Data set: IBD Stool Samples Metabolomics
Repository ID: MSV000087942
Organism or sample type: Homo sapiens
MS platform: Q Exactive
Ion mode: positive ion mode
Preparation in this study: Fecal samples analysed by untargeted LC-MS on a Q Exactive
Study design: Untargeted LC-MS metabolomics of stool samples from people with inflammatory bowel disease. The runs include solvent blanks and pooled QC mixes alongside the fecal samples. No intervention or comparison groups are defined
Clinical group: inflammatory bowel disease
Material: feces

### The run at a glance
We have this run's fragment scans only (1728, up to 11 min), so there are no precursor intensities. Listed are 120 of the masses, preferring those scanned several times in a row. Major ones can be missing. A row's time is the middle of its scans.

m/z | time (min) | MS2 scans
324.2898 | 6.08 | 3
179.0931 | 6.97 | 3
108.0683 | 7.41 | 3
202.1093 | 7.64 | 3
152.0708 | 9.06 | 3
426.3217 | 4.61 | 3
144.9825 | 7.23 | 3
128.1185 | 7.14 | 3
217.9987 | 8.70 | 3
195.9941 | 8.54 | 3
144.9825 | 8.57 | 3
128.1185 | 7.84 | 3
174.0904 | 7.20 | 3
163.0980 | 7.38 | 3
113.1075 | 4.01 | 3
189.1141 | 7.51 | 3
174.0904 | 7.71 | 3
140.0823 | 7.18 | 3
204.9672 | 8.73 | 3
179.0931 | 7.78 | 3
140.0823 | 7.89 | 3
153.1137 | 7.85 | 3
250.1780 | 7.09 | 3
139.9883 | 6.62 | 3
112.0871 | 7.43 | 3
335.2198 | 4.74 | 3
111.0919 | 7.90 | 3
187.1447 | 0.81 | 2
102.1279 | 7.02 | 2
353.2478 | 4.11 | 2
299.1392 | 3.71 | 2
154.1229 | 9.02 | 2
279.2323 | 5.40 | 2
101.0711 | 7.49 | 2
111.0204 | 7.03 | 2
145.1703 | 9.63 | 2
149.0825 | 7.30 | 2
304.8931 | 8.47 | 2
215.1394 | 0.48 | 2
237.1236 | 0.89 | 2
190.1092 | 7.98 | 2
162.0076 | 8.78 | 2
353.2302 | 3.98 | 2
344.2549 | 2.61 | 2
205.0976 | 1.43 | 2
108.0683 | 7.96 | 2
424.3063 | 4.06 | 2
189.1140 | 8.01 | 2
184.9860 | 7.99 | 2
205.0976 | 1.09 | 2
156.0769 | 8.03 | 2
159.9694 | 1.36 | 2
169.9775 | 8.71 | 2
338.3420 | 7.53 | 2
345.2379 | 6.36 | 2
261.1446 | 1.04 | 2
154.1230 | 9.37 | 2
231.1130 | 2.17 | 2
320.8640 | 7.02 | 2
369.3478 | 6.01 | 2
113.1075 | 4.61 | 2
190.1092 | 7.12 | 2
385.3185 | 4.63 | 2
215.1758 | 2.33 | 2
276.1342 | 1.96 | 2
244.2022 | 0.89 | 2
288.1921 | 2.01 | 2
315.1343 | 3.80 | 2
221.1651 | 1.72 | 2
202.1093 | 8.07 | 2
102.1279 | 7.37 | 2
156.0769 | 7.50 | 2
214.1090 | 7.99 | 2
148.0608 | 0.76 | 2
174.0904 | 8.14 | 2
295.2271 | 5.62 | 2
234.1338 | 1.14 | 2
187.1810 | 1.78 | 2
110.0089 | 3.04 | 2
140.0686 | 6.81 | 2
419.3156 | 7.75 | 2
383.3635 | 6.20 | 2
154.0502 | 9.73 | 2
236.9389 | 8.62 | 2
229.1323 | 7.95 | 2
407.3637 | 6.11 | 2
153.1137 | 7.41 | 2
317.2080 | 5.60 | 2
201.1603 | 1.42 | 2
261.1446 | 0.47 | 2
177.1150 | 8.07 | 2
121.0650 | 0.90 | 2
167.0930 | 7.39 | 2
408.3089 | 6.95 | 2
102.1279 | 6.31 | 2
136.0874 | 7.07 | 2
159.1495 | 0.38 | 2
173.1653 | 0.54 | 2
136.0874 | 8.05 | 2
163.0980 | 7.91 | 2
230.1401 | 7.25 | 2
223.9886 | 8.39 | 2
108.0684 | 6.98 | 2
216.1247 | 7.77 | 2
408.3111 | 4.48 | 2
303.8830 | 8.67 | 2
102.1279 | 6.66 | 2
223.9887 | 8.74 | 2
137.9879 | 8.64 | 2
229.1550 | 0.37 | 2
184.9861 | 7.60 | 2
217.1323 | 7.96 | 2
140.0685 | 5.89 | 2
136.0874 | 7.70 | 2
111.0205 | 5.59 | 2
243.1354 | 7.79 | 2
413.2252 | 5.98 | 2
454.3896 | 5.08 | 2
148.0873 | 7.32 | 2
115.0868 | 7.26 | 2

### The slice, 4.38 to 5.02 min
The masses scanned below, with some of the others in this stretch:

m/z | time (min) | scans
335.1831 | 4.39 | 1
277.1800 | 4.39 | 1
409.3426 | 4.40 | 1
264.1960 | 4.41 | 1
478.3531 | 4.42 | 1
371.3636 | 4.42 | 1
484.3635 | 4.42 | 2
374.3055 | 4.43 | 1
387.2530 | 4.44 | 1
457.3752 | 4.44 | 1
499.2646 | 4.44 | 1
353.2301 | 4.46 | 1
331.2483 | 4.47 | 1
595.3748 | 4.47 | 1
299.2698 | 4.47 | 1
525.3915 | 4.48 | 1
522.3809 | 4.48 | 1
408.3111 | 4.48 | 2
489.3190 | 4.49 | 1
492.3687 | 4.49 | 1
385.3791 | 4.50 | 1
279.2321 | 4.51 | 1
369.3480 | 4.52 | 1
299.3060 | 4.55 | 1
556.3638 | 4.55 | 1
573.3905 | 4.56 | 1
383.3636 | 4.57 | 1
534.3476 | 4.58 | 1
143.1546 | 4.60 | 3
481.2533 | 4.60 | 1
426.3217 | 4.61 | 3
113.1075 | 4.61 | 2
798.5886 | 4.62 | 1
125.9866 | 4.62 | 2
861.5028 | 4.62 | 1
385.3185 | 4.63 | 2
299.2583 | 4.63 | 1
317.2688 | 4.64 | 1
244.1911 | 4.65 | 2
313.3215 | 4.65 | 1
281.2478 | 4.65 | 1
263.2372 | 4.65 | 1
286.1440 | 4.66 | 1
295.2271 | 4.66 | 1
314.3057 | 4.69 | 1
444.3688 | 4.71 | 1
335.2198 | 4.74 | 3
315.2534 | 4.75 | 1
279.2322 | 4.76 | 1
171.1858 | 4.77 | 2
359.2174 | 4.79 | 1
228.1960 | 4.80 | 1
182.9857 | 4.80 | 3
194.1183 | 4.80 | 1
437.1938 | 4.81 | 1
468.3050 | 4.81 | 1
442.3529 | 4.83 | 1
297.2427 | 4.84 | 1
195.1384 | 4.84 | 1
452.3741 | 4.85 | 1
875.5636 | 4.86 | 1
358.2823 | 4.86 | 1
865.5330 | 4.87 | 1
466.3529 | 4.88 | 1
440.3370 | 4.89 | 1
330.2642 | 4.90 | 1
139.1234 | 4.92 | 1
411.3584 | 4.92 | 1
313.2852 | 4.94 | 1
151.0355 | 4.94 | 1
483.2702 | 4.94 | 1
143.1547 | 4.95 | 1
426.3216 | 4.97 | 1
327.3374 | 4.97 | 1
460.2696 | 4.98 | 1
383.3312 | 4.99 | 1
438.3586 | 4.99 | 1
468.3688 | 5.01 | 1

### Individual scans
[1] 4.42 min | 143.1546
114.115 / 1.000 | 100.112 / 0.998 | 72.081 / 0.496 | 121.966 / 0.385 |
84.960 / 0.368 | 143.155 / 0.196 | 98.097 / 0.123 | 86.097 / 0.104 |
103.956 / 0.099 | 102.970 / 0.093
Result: C8H19N2+; most likely C8H18N2 as [M+H]+. No structure assigned. (p = 0.73).
Peaks:
- 72.081 = C4H10N+
- 86.097 = C5H12N+
- 98.097 = C6H12N+
- 100.112 = C6H14N+
- 143.155 = precursor

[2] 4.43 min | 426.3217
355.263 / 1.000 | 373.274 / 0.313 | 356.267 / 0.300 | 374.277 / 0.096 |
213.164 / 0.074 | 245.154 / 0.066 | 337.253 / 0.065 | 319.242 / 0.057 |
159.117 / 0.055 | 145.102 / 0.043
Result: [M+NH4]+, C24H40O5, CC(CCC(=O)O)C1CCC2C3C(O)CC4CC(O)CCC4(C)C3CC(O)C12C, cholic acid [level 2]. Belongs to Steroids and steroid derivatives.
Peaks:
- 145.102 = C11H13+
- 159.117 = C12H15+
- 213.164 = C16H21+
- 337.253 = C24H33O+
- 355.263 = C24H35O2+
- 373.274 = C24H37O3+

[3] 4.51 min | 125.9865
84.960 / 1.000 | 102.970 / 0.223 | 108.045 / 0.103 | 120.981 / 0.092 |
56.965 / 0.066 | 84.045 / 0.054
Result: Probably not a sample metabolite as such: calcium adduct ion, CaC3H4NO2+. (p = 0.65)

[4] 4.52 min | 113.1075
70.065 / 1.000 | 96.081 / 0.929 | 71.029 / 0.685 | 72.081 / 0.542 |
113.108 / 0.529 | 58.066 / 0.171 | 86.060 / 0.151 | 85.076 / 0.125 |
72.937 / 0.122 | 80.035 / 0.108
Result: Ion formula C6H13N2+; adduct and structure open. (p = 1.00).
Peaks:
- 58.066 = C3H8N+
- 70.065 = C4H8N+
- 72.081 = C4H10N+
- 85.076 = C4H9N2+
- 96.081 = C6H10N+
- 113.108 = precursor

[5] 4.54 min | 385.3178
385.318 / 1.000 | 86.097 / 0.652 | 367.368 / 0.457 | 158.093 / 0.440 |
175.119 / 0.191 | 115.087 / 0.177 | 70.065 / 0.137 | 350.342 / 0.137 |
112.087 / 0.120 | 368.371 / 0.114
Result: C20H41N4O3+; most likely C20H40N4O3 as [M+H]+. No structure assigned. (p = 0.80). Likely class: Carboxylic acids and derivatives.
Peaks:
- 70.065 = C4H8N+
- 86.097 = C5H12N+
- 112.087 = C5H10N3+
- 115.087 = C5H11N2O+
- 158.093 = C6H12N3O2+
- 175.119 = C6H15N4O2+
- 385.318 = precursor
Possible structures for C20H40N4O3 [M+H]+ (probability):
- C14:0 N-Acyl Arginine, CCCCCCCCCCCCCC(=O)NC(CCCN=C(N)N)C(=O)O: 15%
- something else: 85%

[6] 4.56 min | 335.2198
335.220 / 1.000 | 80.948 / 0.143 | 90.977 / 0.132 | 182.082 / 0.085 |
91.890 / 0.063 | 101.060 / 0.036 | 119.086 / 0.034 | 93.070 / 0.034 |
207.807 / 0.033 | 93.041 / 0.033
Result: By mass alone: 119.086 C9H11+, 101.060 C5H9O2+, 93.070 C7H9+.

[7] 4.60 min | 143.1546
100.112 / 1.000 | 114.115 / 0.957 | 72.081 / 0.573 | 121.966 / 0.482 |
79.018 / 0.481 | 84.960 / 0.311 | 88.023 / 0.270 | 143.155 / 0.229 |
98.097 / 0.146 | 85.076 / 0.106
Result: Ion formula C8H19N2+; adduct and structure open. (p = 0.90).
Peaks:
- 72.081 = C4H10N+
- 85.076 = C4H9N2+
- 98.097 = C6H12N+
- 100.112 = C6H14N+
- 143.155 = precursor

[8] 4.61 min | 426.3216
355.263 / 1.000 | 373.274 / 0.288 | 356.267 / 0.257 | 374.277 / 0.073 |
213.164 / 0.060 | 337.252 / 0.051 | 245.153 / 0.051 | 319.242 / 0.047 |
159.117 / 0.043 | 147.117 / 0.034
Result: Putatively cholic acid (C24H40O5, [M+NH4]+): CC(CCC(=O)O)C1CCC2C3C(O)CC4CC(O)CCC4(C)C3CC(O)C12C. Belongs to Lipids and lipid-like molecules / Steroids and steroid derivatives.
Peaks:
- 147.117 = C11H15+
- 159.117 = C12H15+
- 213.164 = C16H21+
- 337.252 = C24H33O+
- 355.263 = C24H35O2+
- 373.274 = C24H37O3+

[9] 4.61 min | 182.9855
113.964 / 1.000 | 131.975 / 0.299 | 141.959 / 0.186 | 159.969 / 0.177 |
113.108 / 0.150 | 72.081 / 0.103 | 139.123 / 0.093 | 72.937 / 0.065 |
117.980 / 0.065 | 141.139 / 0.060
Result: Reads as inorganic or metal-containing ion. (p = 0.80)

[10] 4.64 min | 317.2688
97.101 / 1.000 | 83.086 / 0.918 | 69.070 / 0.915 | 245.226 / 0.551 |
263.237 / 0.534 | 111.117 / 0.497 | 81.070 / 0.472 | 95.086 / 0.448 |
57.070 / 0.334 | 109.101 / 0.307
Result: C18H37O4+; most likely C18H36O4 as [M+H]+. No structure assigned. (p = 0.97). Likely class: Fatty Acyls.
Peaks:
- 57.070 = C4H9+
- 69.070 = C5H9+
- 81.070 = C6H9+
- 83.086 = C6H11+
- 95.086 = C7H11+
- 97.101 = C7H13+
- 109.101 = C8H13+
- 111.117 = C8H15+
- 245.226 = C18H29+
- 263.237 = C18H31O+

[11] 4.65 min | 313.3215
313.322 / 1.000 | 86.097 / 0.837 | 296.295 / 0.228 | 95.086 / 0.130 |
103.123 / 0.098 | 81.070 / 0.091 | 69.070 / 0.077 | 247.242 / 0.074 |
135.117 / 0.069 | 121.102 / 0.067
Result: C19H41N2O+; most likely C19H40N2O as [M+H]+. No structure assigned. (p = 0.96). Likely class: Fatty Acyls.
Peaks:
- 69.070 = C5H9+
- 81.070 = C6H9+
- 86.097 = C5H12N+
- 95.086 = C7H11+
- 103.123 = C5H15N2+
- 121.102 = C9H13+
- 135.117 = C10H15+
- 296.295 = C19H38NO+
- 313.322 = precursor

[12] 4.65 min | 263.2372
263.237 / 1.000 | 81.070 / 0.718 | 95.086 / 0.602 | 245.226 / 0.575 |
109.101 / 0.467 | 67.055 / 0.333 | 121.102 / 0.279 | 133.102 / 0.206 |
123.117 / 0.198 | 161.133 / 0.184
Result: Ion formula C18H31O+; adduct and structure open. (p = 1.00). Likely class: Fatty Acyls.
Peaks:
- 67.055 = C5H7+
- 81.070 = C6H9+
- 95.086 = C7H11+
- 109.101 = C8H13+
- 121.102 = C9H13+
- 123.117 = C9H15+
- 133.102 = C10H13+
- 161.133 = C12H17+
- 245.226 = C18H29+
- 263.237 = precursor

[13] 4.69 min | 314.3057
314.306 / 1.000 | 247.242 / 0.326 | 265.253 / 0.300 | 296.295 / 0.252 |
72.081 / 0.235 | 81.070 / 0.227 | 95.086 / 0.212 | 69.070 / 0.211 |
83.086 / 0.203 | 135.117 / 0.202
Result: Ion formula C19H40NO2+; adduct and structure open. (p = 1.00).
Peaks:
- 69.070 = C5H9+
- 81.070 = C6H9+
- 83.086 = C6H11+
- 95.086 = C7H11+
- 135.117 = C10H15+
- 247.242 = C18H31+
- 265.253 = C18H33O+
- 296.295 = C19H38NO+
- 314.306 = precursor

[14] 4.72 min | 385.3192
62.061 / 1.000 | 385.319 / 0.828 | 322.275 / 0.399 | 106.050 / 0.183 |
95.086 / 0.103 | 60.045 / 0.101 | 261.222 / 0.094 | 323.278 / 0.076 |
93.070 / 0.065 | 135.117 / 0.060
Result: Ion formula probably C20H41N4O3+. This scan alone may not settle the call. (p = 0.62).
Peaks:
- 60.045 = C2H6NO+
- 62.061 = C2H8NO+
- 93.070 = C7H9+
- 95.086 = C7H11+
- 106.050 = C3H8NO3+
- 135.117 = C10H15+
- 261.222 = C18H29O+
- 385.319 = precursor

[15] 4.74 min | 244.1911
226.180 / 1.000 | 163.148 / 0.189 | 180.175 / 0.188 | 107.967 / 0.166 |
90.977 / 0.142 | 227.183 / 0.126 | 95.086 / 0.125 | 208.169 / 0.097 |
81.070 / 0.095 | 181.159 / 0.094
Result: C13H26NO3+; most likely C13H25NO3 as [M+H]+. No structure assigned. (p = 0.93). Likely class: Fatty Acyls.
Peaks:
- 81.070 = C6H9+
- 95.086 = C7H11+
- 163.148 = C12H19+
- 180.175 = C12H22N+
- 181.159 = C12H21O+
- 208.169 = C13H22NO+
- 226.180 = C13H24NO2+
Possible structures for C13H25NO3 [M+H]+ (probability):
- 13-amino-13-oxotridecanoic acid, NC(=O)CCCCCCCCCCCC(=O)O (in silico): 13%
- N-Undecanoylglycine, CCCCCCCCCCC(=O)NCC(=O)O: 5%
- something else: 82%

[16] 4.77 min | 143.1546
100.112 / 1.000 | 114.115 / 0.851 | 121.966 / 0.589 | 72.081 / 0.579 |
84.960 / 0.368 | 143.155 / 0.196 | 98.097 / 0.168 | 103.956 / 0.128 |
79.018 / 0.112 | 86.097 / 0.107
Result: Ion formula C8H19N2+; adduct and structure open. (p = 0.90).
Peaks:
- 72.081 = C4H10N+
- 86.097 = C5H12N+
- 98.097 = C6H12N+
- 100.112 = C6H14N+
- 143.155 = precursor

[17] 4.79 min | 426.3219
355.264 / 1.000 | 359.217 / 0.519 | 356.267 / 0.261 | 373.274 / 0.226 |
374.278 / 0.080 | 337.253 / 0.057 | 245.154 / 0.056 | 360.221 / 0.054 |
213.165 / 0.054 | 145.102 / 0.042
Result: [M+NH4]+ of C24H40O5: cholic acid, CC(CCC(=O)O)C1CCC2C3C(O)CC4CC(O)CCC4(C)C3CC(O)C12C, or an isomer much like it. (p = 0.95). Likely class: Steroids and steroid derivatives.
Peaks:
- 145.102 = C11H13+
- 213.165 = C16H21+
- 337.253 = C24H33O+
- 355.264 = C24H35O2+
- 373.274 = C24H37O3+
Possible structures for C24H40O5 [M+NH4]+ (probability):
- cholic acid, CC(CCC(=O)O)C1CCC2C3C(O)CC4CC(O)CCC4(C)C3CC(O)C12C: 43%
- Muricholic acid, CC(CCC(=O)O)C1CCC2C3C(O)C(O)C4CC(O)CCC4(C)C3CCC12C: 10%
- CC(CCC(=O)O)C1C(O)CC2C3C(O)CC4CCCCC4(C)C3CC(O)C21C: 7%
- CC(CCC(=O)O)C1CC(O)C2C3CCC4CC(O)CCC4(C)C3C(O)CC12C: 5%
- 1,3,12-Trihydroxycholan-24-oic acid, CC(CCC(=O)O)C1CCC2C3CCC4CC(O)CC(O)C4(C)C3CC(O)C12C: 4%
- something else: 31%

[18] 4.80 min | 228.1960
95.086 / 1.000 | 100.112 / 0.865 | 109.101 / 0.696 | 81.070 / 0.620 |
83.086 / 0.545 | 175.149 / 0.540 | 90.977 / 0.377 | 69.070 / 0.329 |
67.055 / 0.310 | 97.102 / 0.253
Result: Ion formula C13H26NO2+; adduct and structure open. (p = 1.00).
Peaks:
- 67.055 = C5H7+
- 69.070 = C5H9+
- 81.070 = C6H9+
- 83.086 = C6H11+
- 95.086 = C7H11+
- 97.102 = C7H13+
- 109.101 = C8H13+
- 175.149 = C13H19+

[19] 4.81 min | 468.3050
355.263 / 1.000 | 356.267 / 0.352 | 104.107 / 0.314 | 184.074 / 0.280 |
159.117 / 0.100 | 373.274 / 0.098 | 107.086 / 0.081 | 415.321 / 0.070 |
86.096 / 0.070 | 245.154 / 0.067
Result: By mass alone: 159.117 C12H15+, 107.086 C8H11+, 104.107 C5H14NO+, 86.096 C5H12N+.

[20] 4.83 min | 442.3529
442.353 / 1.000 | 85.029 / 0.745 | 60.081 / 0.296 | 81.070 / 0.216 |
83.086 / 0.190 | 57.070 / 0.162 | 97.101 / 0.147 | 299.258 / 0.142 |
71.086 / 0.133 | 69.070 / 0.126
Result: acylcarnitine; CAR 18:1;O; C25H47NO5; [M+H]+.
Peaks:
- 57.070 = C4H9+
- 60.081 = C3H10N+
- 69.070 = C5H9+
- 71.086 = C5H11+
- 81.070 = C6H9+
- 83.086 = C6H11+
- 85.029 = C4H5O2+
- 97.101 = C7H13+
- 299.258 = C18H35O3+
- 442.353 = precursor

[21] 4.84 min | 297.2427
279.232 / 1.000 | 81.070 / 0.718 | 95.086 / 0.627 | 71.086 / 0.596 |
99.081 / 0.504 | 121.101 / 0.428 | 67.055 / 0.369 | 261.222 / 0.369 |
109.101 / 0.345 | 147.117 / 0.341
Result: Ion formula C18H33O3+; adduct and structure open. (p = 1.00).
Peaks:
- 67.055 = C5H7+
- 71.086 = C5H11+
- 81.070 = C6H9+
- 95.086 = C7H11+
- 99.081 = C6H11O+
- 109.101 = C8H13+
- 121.101 = C9H13+
- 147.117 = C11H15+
- 261.222 = C18H29O+
- 279.232 = C18H31O2+

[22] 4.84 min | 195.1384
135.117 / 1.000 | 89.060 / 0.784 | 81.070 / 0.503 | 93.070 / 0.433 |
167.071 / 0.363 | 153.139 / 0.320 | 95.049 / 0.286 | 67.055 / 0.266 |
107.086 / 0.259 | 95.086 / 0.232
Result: Ion formula C12H19O2+; adduct and structure open. (p = 1.00).
Peaks:
- 67.055 = C5H7+
- 81.070 = C6H9+
- 93.070 = C7H9+
- 95.049 = C6H7O+
- 95.086 = C7H11+
- 107.086 = C8H11+
- 135.117 = C10H15+

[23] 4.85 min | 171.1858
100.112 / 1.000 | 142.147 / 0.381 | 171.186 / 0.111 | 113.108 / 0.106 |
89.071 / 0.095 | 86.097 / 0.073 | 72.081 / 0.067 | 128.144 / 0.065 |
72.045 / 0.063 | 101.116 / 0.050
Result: C10H23N2+; most likely C10H22N2 as [M+H]+. No structure assigned. (p = 0.88).
Peaks:
- 72.081 = C4H10N+
- 86.097 = C5H12N+
- 100.112 = C6H14N+
- 113.108 = C6H13N2+
- 128.144 = C8H18N+
- 171.186 = precursor
Possible structures for C10H22N2 [M+H]+ (probability):
- N,N,N',N'-tetraethylethene-1,2-diamine, CCN(C=CN(CC)CC)CC: 17%
- something else: 83%

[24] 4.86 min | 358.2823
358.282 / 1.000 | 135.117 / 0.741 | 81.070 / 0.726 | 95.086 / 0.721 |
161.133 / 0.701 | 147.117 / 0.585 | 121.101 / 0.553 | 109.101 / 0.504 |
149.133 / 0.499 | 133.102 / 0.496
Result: By mass alone: 161.133 C12H17+, 149.133 C11H17+, 147.117 C11H15+, 135.117 C10H15+, 133.102 C10H13+, 121.101 C9H13+, 109.101 C8H13+, 95.086 C7H11+, 81.070 C6H9+.

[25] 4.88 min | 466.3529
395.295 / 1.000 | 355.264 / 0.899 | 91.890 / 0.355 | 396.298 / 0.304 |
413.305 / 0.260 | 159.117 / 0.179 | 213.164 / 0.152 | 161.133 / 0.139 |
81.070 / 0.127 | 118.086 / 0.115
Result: Ion formula C27H48NO5+; adduct and structure open. (p = 1.00). Likely class: Steroids and steroid derivatives.
Peaks:
- 81.070 = C6H9+
- 159.117 = C12H15+
- 161.133 = C12H17+
- 213.164 = C16H21+
- 355.264 = C24H35O2+
- 395.295 = C27H39O2+
- 413.305 = C27H41O3+
Possible structures for C27H44O5 [M+NH4]+ (probability):
- CC(=CCCC(C)C1CCC2C3C(O)CC4CC(O)CCC4(C)C3CC(O)C12C)C(=O)O: 28%
- C=CCC1C(O)C2C(CC(O)C3(C)C(C(C)CCC(=O)O)CCC23)C2(C)CCC(O)CC12: 7%
- C=CCC(CC(C)C1CCC2C3C(O)CC4CC(O)CCC4(C)C3CC(O)C12C)C(=O)O: 6%
- C=CCOC(=O)CCC(C)C1CCC2C3C(O)CC4CC(O)CCC4(C)C3CC(O)C12C: 4%
- something else: 55%

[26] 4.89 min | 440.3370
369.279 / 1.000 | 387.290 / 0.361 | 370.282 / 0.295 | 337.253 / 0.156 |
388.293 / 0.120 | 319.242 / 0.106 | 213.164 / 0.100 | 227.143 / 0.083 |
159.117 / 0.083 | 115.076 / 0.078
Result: Tentative: Cholic Acid, Methyl Ester (C25H42O5, [M+NH4]+), COC(=O)CCC(C)C1CCC2C3C(O)CC4CC(O)CCC4(C)C3CC(O)C12C, or a close isomer. Class: Lipids and lipid-like molecules / Steroids and steroid derivatives.
Peaks:
- 115.076 = C6H11O2+
- 159.117 = C12H15+
- 213.164 = C16H21+
- 337.253 = C24H33O+
- 369.279 = C25H37O2+
- 387.290 = C25H39O3+

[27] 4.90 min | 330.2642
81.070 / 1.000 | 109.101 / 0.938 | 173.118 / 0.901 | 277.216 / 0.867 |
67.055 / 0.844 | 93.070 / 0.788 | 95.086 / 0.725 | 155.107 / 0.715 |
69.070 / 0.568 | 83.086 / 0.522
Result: C18H36NO4+; most likely C18H32O4 as [M+NH4]+. No structure assigned. (p = 0.98).
Peaks:
- 67.055 = C5H7+
- 69.070 = C5H9+
- 81.070 = C6H9+
- 83.086 = C6H11+
- 93.070 = C7H9+
- 95.086 = C7H11+
- 109.101 = C8H13+
- 155.107 = C9H15O2+
- 173.118 = C9H17O3+
- 277.216 = C18H29O2+

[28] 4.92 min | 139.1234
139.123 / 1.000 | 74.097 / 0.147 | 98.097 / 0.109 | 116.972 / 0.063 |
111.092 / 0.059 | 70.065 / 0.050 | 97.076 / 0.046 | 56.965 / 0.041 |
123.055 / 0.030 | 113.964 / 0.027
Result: Ion formula probably C8H15N2+. This scan alone may not settle the call. (p = 0.86).
Peaks:
- 70.065 = C4H8N+
- 74.097 = C4H12N+
- 97.076 = C5H9N2+
- 98.097 = C6H12N+
- 111.092 = C6H11N2+
- 139.123 = precursor

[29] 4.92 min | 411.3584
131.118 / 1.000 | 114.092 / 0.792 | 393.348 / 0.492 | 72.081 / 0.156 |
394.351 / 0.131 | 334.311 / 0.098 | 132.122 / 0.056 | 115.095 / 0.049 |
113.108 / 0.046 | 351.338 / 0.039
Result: C24H47N2O3+; most likely C24H46N2O3 as [M+H]+. No structure assigned. (p = 0.79).
Peaks:
- 72.081 = C4H10N+
- 113.108 = C6H13N2+
- 114.092 = C6H12NO+
- 131.118 = C6H15N2O+
- 334.311 = C22H40NO+
- 393.348 = C24H45N2O2+

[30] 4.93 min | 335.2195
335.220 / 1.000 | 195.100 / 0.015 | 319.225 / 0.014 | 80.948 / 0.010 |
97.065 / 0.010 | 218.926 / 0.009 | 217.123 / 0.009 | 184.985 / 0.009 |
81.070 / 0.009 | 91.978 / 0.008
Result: Ion formula probably C18H32NaO4+.

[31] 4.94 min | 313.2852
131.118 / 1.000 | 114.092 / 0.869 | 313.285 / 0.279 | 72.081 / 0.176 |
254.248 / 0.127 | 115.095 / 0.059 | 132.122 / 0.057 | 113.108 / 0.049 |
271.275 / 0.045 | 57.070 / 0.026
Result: Ion formula C18H37N2O2+; adduct and structure open. (p = 0.97). Likely class: Carboximidic acids and derivatives.
Peaks:
- 72.081 = C4H10N+
- 113.108 = C6H13N2+
- 114.092 = C6H12NO+
- 131.118 = C6H15N2O+
- 254.248 = C16H32NO+
- 271.275 = C16H35N2O+
- 313.285 = precursor

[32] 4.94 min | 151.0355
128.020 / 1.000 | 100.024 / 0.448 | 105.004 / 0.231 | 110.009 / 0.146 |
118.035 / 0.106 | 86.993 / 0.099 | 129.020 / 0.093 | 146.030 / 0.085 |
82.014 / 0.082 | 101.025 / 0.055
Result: Probably not a sample metabolite as such: magnesium adduct ion, MgC5H7N2O2+. (p = 0.79)

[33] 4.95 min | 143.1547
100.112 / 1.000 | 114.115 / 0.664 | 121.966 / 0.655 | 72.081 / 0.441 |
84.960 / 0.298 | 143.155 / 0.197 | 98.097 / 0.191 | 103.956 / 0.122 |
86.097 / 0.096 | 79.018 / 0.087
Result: C8H19N2+; most likely C8H18N2 as [M+H]+. No structure assigned. (p = 0.80).
Peaks:
- 72.081 = C4H10N+
- 86.097 = C5H12N+
- 98.097 = C6H12N+
- 100.112 = C6H14N+
- 143.155 = precursor

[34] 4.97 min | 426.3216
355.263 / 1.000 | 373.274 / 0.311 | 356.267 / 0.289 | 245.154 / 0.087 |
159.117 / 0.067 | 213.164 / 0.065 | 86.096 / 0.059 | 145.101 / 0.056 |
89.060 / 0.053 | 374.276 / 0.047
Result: Ion formula C24H44NO5+; adduct and structure open. (p = 1.00). Likely class: Steroids and steroid derivatives.
Peaks:
- 145.101 = C11H13+
- 159.117 = C12H15+
- 213.164 = C16H21+
- 355.263 = C24H35O2+
- 373.274 = C24H37O3+

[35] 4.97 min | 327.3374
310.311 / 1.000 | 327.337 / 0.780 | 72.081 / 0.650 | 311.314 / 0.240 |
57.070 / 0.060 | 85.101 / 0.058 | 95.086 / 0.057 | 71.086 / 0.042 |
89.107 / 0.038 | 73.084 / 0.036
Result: Tentative: palmitoylputrescine (C20H42N2O, [M+H]+), CCCCCCCCCCCCCCCC(=O)NCCCCN, or a close isomer. Chain, branch and double-bond positions are not determined. Belongs to Lipids and lipid-like molecules / Fatty Acyls.
Peaks:
- 57.070 = C4H9+
- 71.086 = C5H11+
- 72.081 = C4H10N+
- 85.101 = C6H13+
- 89.107 = C4H13N2+
- 95.086 = C7H11+
- 310.311 = C20H40NO+
- 327.337 = precursor

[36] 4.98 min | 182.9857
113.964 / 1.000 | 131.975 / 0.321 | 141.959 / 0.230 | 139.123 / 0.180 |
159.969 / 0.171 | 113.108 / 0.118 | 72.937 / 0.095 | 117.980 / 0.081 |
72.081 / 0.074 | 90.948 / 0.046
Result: Reads as inorganic or metal-containing ion. (p = 0.80)

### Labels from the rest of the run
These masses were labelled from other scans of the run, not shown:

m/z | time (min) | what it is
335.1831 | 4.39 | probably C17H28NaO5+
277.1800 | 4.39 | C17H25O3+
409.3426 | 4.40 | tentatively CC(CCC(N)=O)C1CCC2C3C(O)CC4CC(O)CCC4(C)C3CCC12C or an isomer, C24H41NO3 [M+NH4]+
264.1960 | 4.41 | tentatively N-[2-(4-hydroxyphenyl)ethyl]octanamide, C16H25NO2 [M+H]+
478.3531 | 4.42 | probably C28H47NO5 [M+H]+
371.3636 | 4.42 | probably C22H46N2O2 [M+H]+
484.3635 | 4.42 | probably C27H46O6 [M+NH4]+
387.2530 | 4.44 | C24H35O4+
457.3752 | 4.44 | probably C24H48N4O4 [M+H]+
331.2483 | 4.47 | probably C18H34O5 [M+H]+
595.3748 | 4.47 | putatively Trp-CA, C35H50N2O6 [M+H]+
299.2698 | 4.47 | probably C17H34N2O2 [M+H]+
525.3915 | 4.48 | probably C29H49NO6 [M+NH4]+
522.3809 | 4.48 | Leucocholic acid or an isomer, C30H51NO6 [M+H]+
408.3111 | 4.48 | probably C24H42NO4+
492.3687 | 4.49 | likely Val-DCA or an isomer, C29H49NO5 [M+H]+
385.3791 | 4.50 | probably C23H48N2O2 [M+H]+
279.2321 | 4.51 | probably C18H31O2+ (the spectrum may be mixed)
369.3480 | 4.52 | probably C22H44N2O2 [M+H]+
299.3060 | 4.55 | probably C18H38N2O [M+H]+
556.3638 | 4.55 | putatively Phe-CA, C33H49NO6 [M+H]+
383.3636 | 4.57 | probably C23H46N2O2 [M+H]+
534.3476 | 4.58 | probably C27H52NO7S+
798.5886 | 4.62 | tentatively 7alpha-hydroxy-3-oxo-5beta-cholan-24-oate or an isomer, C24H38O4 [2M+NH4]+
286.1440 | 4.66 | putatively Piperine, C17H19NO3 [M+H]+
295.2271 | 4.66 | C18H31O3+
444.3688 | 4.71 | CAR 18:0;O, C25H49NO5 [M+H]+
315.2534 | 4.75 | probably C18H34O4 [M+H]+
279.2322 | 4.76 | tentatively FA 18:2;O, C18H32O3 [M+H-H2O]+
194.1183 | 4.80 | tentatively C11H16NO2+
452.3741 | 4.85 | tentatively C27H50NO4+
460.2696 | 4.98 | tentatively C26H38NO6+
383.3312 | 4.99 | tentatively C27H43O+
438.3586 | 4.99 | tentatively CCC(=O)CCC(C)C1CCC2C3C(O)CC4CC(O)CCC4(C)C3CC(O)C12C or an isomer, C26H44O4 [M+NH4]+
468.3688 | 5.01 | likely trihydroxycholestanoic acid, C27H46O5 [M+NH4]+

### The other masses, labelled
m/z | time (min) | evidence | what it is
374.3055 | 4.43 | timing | probably [M+H-H2O]+ of the molecule that gives 409.3426 (C24H41NO3)
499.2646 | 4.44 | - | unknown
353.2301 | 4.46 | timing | probably [M+Na]+ of the molecule that gives 331.2483 (C18H34O5)
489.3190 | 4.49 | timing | probably [M+Na]+ of the molecule that gives 484.3635 (C27H46O6)
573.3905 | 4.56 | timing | probably [M+NH4]+ of the molecule that gives 556.3638 (putatively Phe-CA)
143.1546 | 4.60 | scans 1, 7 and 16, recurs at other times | probably C8H18N2 [M+H]+ (perhaps background, or a peak's tail)
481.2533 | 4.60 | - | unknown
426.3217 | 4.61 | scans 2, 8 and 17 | putatively cholic acid, C24H40O5 [M+NH4]+
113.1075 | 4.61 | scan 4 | C6H13N2+
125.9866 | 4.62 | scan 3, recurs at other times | probably a calcium adduct ion (perhaps background, or a peak's tail)
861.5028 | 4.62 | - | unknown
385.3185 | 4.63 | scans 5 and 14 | probably C20H40N4O3 [M+H]+
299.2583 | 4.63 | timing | probably [M+H-H2O]+ of the molecule that gives 317.2688 (C18H36O4)
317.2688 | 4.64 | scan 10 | probably C18H36O4 [M+H]+
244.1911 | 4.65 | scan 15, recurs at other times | probably C13H25NO3 [M+H]+ (perhaps background, or a peak's tail)
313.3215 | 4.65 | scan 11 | probably C19H40N2O [M+H]+
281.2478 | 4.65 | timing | probably [M+H-2H2O]+ of the molecule that gives 317.2688 (C18H36O4)
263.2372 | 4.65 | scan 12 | C18H31O+
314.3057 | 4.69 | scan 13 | C19H40NO2+
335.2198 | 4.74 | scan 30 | tentatively C18H32NaO4+
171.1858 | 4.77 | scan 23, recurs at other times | probably C10H22N2 [M+H]+ (perhaps background, or a peak's tail)
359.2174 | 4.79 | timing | probably [M+2Na-H]+ of the molecule that gives 315.2534 (C18H34O4)
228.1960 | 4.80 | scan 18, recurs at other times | C13H26NO2+ (perhaps background, or a peak's tail)
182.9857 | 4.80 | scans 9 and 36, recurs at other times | probably an inorganic or metal-containing ion (perhaps background, or a peak's tail)
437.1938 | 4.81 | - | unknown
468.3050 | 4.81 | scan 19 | unknown
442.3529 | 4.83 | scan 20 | CAR 18:1;O, C25H47NO5 [M+H]+
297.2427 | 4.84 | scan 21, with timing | probably [M+H]+ of the molecule that gives 279.2322 (tentatively FA 18:2;O)
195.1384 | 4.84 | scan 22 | C12H19O2+
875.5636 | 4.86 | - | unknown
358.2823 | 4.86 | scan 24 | unknown
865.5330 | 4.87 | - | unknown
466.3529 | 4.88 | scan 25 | C27H48NO5+
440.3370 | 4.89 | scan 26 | tentatively Cholic Acid, Methyl Ester or an isomer, C25H42O5 [M+NH4]+
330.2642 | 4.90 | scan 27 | probably C18H32O4 [M+NH4]+
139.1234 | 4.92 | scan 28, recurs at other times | tentatively C8H15N2+ (perhaps background, or a peak's tail)
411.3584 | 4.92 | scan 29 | probably C24H46N2O3 [M+H]+
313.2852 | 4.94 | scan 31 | C18H37N2O2+
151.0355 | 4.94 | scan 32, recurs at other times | probably a magnesium adduct ion (perhaps background, or a peak's tail)
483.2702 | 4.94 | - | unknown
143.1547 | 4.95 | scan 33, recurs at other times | probably C8H18N2 [M+H]+ (perhaps background, or a peak's tail)
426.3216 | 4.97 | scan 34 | C24H44NO5+
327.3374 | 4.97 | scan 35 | tentatively palmitoylputrescine or an isomer, C20H42N2O [M+H]+

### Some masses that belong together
- At 4.40 min, 2 masses probably come from one molecule, tentatively CC(CCC(N)=O)C1CCC2C3C(O)CC4CC(O)CCC4(C)C3CCC12C or an isomer (C24H41NO3): 409.3426 [M+NH4]+ and 374.3055 [M+H-H2O]+.
- At 4.42 min, 2 masses probably come from one molecule, C27H46O6: 484.3635 [M+NH4]+ and 489.3190 [M+Na]+.
- At 4.47 min, 2 masses probably come from one molecule, C18H34O5: 331.2483 [M+H]+ and 353.2301 [M+Na]+.
- At 4.55 min, 2 masses probably come from one molecule, putatively Phe-CA (C33H49NO6): 556.3638 [M+H]+ and 573.3905 [M+NH4]+.
- At 4.64 min, 3 masses probably come from one molecule, C18H36O4: 317.2688 [M+H]+, 299.2583 [M+H-H2O]+ and 281.2478 [M+H-2H2O]+.
- At 4.75 min, 2 masses probably come from one molecule, C18H34O4: 315.2534 [M+H]+ and 359.2174 [M+2Na-H]+.
- At 4.76 min, 2 masses probably come from one molecule, tentatively FA 18:2;O (C18H32O3): 279.2322 [M+H-H2O]+ and 297.2427 [M+H]+.